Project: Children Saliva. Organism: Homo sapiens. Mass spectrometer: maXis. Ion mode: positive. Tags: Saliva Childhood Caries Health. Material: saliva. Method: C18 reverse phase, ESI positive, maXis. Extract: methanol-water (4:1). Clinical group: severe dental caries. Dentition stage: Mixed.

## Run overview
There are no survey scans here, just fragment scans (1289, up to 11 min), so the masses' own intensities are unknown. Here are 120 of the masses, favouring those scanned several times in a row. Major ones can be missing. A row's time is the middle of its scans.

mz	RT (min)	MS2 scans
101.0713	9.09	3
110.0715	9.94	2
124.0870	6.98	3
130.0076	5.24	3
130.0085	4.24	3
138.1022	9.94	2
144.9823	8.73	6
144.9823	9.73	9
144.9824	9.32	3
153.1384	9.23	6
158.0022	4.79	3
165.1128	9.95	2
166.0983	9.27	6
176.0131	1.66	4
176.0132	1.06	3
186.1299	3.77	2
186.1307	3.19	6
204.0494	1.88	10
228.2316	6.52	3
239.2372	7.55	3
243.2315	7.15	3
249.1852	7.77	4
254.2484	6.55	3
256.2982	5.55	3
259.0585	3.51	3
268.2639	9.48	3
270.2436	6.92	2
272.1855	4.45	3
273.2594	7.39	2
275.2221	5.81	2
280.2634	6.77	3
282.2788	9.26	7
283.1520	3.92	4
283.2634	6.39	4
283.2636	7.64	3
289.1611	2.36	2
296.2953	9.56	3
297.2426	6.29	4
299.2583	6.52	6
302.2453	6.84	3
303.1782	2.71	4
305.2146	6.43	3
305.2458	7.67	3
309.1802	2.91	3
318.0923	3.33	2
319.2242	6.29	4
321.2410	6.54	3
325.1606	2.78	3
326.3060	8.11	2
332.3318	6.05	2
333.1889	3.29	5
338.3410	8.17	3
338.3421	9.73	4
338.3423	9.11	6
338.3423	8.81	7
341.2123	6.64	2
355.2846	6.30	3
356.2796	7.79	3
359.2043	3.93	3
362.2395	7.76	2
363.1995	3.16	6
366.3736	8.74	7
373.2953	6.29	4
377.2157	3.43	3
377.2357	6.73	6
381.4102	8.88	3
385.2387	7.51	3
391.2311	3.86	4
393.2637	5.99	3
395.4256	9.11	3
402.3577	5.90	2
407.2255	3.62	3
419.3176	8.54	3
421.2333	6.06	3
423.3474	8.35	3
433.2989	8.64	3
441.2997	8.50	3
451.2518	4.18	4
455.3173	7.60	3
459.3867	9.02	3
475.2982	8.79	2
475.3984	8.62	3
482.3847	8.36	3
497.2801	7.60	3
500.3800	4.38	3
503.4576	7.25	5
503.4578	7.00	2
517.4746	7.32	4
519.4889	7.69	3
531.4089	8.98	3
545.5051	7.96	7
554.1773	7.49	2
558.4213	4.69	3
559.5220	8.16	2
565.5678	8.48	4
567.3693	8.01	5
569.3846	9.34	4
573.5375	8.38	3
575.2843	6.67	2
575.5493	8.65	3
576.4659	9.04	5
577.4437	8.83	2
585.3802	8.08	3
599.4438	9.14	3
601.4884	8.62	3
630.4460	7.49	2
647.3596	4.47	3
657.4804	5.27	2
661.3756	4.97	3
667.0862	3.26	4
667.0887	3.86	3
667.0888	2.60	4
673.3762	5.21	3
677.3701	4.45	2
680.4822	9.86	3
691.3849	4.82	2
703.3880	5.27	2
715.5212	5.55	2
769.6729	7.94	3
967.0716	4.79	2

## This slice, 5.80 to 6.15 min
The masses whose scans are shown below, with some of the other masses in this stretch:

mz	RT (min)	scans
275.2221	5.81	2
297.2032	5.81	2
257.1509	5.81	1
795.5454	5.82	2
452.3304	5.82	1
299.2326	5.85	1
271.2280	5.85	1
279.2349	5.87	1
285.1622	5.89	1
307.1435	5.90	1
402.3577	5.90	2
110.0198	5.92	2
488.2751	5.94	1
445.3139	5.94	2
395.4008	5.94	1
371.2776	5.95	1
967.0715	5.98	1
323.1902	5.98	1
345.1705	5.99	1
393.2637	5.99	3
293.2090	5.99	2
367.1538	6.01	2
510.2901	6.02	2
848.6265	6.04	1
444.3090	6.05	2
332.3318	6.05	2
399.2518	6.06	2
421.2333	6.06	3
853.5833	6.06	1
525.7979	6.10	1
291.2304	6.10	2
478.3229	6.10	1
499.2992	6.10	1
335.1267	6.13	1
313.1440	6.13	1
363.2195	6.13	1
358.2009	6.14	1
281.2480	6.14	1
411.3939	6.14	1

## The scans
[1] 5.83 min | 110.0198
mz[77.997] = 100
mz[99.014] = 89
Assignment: Likely inorganic or metal-containing ion. A better scan would help confirm this. Estimated probability 0.76.

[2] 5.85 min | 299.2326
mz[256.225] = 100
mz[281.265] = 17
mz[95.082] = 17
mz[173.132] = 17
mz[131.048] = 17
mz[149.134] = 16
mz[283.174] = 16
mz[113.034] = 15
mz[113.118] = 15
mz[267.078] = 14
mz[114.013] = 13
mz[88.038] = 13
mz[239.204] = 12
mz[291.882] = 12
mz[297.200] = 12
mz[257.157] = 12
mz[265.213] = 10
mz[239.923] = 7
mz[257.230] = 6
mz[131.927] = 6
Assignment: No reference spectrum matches. No formula scored well. Losses from the precursor: HNCO to 256.225. Small ions: 113.034 C4H5N2O2+.

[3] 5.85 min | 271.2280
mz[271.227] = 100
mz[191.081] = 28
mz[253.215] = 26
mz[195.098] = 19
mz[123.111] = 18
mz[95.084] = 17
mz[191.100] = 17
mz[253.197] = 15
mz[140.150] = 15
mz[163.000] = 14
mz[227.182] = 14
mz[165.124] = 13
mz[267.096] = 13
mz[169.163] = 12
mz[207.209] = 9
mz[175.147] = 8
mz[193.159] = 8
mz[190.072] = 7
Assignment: Ion formula probably C16H31O3+. A better scan would help confirm this. Some main peaks are unassigned, so the spectrum may be mixed.

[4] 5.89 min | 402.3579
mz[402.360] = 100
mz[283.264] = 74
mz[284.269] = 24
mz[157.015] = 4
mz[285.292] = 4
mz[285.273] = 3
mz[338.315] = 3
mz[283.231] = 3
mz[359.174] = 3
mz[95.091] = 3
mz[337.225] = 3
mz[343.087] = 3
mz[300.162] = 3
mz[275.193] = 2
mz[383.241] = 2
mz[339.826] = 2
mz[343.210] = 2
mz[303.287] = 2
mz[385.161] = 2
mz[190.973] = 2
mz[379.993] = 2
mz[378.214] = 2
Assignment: Ion formula probably C23H48NO4+. Estimated probability 0.57.
Peak assignments: m/z 283.264 C18H35O2+ | m/z 402.360 precursor

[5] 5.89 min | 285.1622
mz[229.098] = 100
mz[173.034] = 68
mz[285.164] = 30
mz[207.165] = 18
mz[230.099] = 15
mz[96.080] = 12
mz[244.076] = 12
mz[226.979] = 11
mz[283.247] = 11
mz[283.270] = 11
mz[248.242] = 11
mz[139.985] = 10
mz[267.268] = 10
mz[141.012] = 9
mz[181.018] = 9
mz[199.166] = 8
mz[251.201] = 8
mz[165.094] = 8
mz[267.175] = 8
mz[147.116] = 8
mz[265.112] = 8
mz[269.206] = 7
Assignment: Ion formula probably C15H26O3P+. A better scan would help confirm this. Some main peaks are unassigned, so the spectrum may be mixed.

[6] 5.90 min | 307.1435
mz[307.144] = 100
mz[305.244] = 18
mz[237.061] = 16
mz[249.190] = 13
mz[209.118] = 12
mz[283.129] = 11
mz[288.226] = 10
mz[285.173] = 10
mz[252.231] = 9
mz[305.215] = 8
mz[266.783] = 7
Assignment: Ion formula probably C15H25NaO3P+. This ion alone may not settle the call.

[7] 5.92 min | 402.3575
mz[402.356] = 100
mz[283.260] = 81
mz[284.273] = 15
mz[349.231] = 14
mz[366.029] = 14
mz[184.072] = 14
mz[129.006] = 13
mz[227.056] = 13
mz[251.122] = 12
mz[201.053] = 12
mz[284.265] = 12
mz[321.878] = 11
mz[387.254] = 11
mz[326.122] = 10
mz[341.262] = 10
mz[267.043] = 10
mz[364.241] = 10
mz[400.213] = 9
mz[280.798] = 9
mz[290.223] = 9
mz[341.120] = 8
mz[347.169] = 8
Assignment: Ion formula probably C23H48NO4+.

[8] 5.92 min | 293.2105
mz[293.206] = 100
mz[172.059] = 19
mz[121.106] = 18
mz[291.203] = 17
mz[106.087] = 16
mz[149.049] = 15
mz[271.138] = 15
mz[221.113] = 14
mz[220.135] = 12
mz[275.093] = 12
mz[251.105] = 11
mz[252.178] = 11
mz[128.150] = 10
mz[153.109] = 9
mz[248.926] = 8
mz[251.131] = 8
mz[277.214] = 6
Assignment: Ion formula probably C16H30NaO3+. This ion alone may not settle the call. Some main peaks are unassigned, so the spectrum may be mixed.

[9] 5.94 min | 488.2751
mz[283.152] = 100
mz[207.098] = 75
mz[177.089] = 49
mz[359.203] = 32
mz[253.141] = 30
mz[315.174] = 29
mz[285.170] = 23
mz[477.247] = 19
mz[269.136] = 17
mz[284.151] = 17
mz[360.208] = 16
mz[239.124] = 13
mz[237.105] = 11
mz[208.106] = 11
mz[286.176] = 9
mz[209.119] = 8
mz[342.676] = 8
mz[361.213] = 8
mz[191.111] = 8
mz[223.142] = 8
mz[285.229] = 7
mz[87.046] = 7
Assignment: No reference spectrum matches. Ranked ion formulas (unconfirmed): C22H44NNaO7P+ 0.17.

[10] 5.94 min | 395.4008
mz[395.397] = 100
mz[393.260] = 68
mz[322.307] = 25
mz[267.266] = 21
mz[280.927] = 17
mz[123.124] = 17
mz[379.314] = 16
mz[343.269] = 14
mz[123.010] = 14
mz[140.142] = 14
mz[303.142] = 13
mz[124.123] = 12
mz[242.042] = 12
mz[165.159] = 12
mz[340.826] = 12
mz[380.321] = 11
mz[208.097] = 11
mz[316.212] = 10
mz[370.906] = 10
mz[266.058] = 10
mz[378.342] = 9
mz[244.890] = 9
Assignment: The ion is C25H51N2O+. A better scan would help confirm this. Some main peaks are unassigned, so the spectrum may be mixed.

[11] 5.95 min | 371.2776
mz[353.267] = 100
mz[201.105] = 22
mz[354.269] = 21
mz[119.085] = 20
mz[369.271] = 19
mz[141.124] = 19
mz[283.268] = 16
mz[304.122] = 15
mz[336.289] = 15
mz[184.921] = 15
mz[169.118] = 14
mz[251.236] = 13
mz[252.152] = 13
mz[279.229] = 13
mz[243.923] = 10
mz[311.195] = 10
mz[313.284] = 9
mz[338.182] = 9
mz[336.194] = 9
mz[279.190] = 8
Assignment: Ion formula probably C21H39O5+. A better scan would help confirm this. Some main peaks are unassigned, so the spectrum may be mixed.

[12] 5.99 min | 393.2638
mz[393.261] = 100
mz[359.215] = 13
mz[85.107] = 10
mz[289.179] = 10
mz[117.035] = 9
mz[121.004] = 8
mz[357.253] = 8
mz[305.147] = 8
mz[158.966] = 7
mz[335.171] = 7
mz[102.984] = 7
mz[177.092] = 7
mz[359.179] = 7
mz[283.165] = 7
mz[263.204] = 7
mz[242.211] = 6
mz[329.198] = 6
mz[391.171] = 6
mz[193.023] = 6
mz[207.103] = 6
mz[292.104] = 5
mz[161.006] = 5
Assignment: Ion formula probably C21H38NaO5+. This ion alone may not settle the call.

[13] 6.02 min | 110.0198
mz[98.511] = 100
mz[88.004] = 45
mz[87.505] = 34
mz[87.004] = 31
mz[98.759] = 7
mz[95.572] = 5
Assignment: Likely inorganic or metal-containing ion. A better scan would help confirm this. Estimated probability 0.79.

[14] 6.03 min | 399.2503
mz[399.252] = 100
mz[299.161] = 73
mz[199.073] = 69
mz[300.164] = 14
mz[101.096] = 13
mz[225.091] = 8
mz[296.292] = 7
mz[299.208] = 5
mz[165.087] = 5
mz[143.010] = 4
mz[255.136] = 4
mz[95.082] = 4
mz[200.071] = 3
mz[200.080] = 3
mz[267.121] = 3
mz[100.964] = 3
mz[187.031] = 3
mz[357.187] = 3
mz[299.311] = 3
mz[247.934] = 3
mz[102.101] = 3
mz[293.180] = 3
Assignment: Likely Tri(butoxyethyl)phosphate, CCCCOCCOP(=O)(OCCOCCCC)OCCOCCCC (C18H39O7P, [M+H]+). Estimated probability 0.87. Class: Organic phosphoric acids and derivatives.
Possible structures for C18H39O7P [M+H]+ (probability): Tri(butoxyethyl)phosphate, CCCCOCCOP(=O)(OCCOCCCC)OCCOCCCC: 87% | tris[2-(2-methylpropoxy)ethyl] phosphate, CC(C)COCCOP(=O)(OCCOCC(C)C)OCCOCC(C)C: 3% | not listed: 10%
Peak assignments: m/z 101.096 C6H13O+ | m/z 143.010 C2H8O5P+ | m/z 199.073 C6H16O5P+ | m/z 255.136 C10H24O5P+ | m/z 299.161 C12H28O6P+ | m/z 399.252 precursor

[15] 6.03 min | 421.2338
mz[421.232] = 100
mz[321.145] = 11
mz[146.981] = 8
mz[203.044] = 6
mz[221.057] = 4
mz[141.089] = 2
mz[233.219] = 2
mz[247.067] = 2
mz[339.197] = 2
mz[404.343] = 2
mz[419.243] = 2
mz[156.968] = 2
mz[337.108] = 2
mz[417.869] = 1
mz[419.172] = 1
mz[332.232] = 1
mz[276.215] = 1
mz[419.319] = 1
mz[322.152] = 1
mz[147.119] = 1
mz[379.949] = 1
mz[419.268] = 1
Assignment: Comes out with scan 14, and the two masses fit one molecule, C18H39O7P, as [M+H]+ there and [M+Na]+ here. [M+Na]+ of C18H39O7P; best candidate, uncertain: Tri(butoxyethyl)phosphate, CCCCOCCOP(=O)(OCCOCCCC)OCCOCCCC. Estimated probability 0.57. Class: Organic phosphoric acids and derivatives. A better scan would help confirm this.
Possible structures for C18H39O7P [M+Na]+ (probability): Tri(butoxyethyl)phosphate, CCCCOCCOP(=O)(OCCOCCCC)OCCOCCCC: 64% | not listed: 36%
Peak assignments: m/z 141.089 C6H14NaO2+ | m/z 146.981 C2H5NaO4P+ | m/z 203.044 C6H13NaO4P+ | m/z 321.145 C12H27NaO6P+ | m/z 421.232 precursor

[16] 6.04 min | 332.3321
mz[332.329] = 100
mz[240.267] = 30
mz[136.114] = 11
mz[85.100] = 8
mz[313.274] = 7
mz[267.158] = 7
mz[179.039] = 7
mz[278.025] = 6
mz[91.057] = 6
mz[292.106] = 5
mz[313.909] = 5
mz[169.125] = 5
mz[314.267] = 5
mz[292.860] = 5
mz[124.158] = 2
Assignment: Benzyl-dimethyl-tetradecylammonium, CCCCCCCCCCCCCC[N+](C)(C)Cc1ccccc1 or a close isomer (C23H42N, [M]+).

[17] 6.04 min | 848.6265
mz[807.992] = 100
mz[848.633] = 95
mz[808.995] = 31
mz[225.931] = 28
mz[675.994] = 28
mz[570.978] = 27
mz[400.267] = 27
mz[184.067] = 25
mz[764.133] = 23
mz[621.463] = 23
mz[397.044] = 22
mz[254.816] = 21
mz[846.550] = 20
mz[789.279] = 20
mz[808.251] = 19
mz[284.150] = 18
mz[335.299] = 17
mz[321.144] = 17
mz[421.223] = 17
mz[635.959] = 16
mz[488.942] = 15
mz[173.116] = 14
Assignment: Ion formula probably C42H90NO15+. This ion alone may not settle the call. Some main peaks are unassigned, so the spectrum may be mixed.

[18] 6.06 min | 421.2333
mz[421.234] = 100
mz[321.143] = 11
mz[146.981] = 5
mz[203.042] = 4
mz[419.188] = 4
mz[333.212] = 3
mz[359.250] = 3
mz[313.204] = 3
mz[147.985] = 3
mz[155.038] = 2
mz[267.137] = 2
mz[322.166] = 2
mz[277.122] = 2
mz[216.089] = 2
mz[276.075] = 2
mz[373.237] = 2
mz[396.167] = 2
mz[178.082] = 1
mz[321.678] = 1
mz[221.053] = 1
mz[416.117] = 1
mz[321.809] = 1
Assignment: Appears at about the same time as scan 14, and the two masses fit one molecule, C18H39O7P, as [M+H]+ there and [M+Na]+ here. [M+Na]+ of C18H39O7P; best candidate, uncertain: Tri(butoxyethyl)phosphate, CCCCOCCOP(=O)(OCCOCCCC)OCCOCCCC.

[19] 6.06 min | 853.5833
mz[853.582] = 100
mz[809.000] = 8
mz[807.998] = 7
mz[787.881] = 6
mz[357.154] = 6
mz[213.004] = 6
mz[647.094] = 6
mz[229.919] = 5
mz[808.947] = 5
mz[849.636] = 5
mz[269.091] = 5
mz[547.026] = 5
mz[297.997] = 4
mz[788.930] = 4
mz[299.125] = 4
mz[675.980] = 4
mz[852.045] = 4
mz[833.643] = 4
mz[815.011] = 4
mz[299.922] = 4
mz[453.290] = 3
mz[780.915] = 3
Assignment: Ion formula probably C42H86NaO15+. This ion alone may not settle the call.

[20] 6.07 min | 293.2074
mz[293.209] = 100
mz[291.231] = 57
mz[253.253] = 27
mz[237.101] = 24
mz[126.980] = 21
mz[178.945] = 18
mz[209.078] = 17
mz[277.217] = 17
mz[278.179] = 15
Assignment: Ion formula probably C16H30NaO3+. This ion alone may not settle the call.

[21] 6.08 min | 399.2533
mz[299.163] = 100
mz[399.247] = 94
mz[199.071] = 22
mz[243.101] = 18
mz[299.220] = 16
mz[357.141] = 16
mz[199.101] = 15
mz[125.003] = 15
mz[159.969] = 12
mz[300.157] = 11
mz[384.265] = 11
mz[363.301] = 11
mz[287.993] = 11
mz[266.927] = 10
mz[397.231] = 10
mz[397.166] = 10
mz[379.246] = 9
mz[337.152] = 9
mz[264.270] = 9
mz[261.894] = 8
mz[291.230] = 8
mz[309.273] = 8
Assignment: The ion is C18H40O7P+. A better scan would help confirm this.

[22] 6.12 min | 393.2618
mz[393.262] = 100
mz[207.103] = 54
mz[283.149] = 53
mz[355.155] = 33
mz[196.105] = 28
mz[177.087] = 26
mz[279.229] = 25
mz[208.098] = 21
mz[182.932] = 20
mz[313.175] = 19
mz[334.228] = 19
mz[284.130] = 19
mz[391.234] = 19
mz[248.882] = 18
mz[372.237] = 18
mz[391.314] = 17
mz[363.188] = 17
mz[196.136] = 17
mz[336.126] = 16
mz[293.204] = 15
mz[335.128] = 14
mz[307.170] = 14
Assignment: Ion formula probably C21H38NaO5+. This ion alone may not settle the call.

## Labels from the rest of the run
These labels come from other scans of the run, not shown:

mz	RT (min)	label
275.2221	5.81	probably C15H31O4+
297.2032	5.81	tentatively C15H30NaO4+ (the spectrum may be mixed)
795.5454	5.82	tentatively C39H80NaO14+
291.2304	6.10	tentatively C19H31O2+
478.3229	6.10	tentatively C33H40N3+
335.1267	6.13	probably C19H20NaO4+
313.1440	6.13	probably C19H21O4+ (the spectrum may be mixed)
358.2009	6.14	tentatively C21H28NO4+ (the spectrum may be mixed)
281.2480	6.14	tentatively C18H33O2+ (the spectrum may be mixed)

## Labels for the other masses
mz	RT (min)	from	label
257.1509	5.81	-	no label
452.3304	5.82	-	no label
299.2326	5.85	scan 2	no label
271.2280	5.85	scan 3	tentatively C16H31O3+ (the spectrum may be mixed)
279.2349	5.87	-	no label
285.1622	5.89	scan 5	tentatively C15H26O3P+ (the spectrum may be mixed)
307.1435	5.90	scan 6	tentatively C15H25NaO3P+
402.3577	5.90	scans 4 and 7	tentatively C23H48NO4+
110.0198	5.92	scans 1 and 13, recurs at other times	probably an inorganic or metal-containing ion (perhaps background, or a peak's tail)
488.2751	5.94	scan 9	no label
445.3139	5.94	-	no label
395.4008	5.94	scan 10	probably C25H51N2O+ (the spectrum may be mixed)
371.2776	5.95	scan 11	tentatively C21H39O5+ (the spectrum may be mixed)
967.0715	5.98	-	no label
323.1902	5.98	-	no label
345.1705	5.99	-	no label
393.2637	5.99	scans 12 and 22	tentatively C21H38NaO5+
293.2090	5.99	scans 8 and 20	tentatively C16H30NaO3+ (the spectrum may be mixed)
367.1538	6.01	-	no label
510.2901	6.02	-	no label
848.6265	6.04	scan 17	tentatively C42H90NO15+ (the spectrum may be mixed)
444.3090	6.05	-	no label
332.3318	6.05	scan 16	likely Benzyl-dimethyl-tetradecylammonium or an isomer, C23H42N [M]+, usually a lab contaminant
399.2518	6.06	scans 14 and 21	likely Tri(butoxyethyl)phosphate, C18H39O7P [M+H]+, usually a lab contaminant
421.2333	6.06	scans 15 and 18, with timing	probably [M+Na]+ of the molecule that gives 399.2518 (likely Tri(butoxyethyl)phosphate), usually a lab contaminant
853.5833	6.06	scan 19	tentatively C42H86NaO15+
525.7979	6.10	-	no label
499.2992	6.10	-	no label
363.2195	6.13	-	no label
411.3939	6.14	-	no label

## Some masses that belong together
- At 6.06 min, 2 masses probably come from one molecule, likely Tri(butoxyethyl)phosphate (C18H39O7P), usually a lab contaminant: 399.2518 [M+H]+ and 421.2333 [M+Na]+.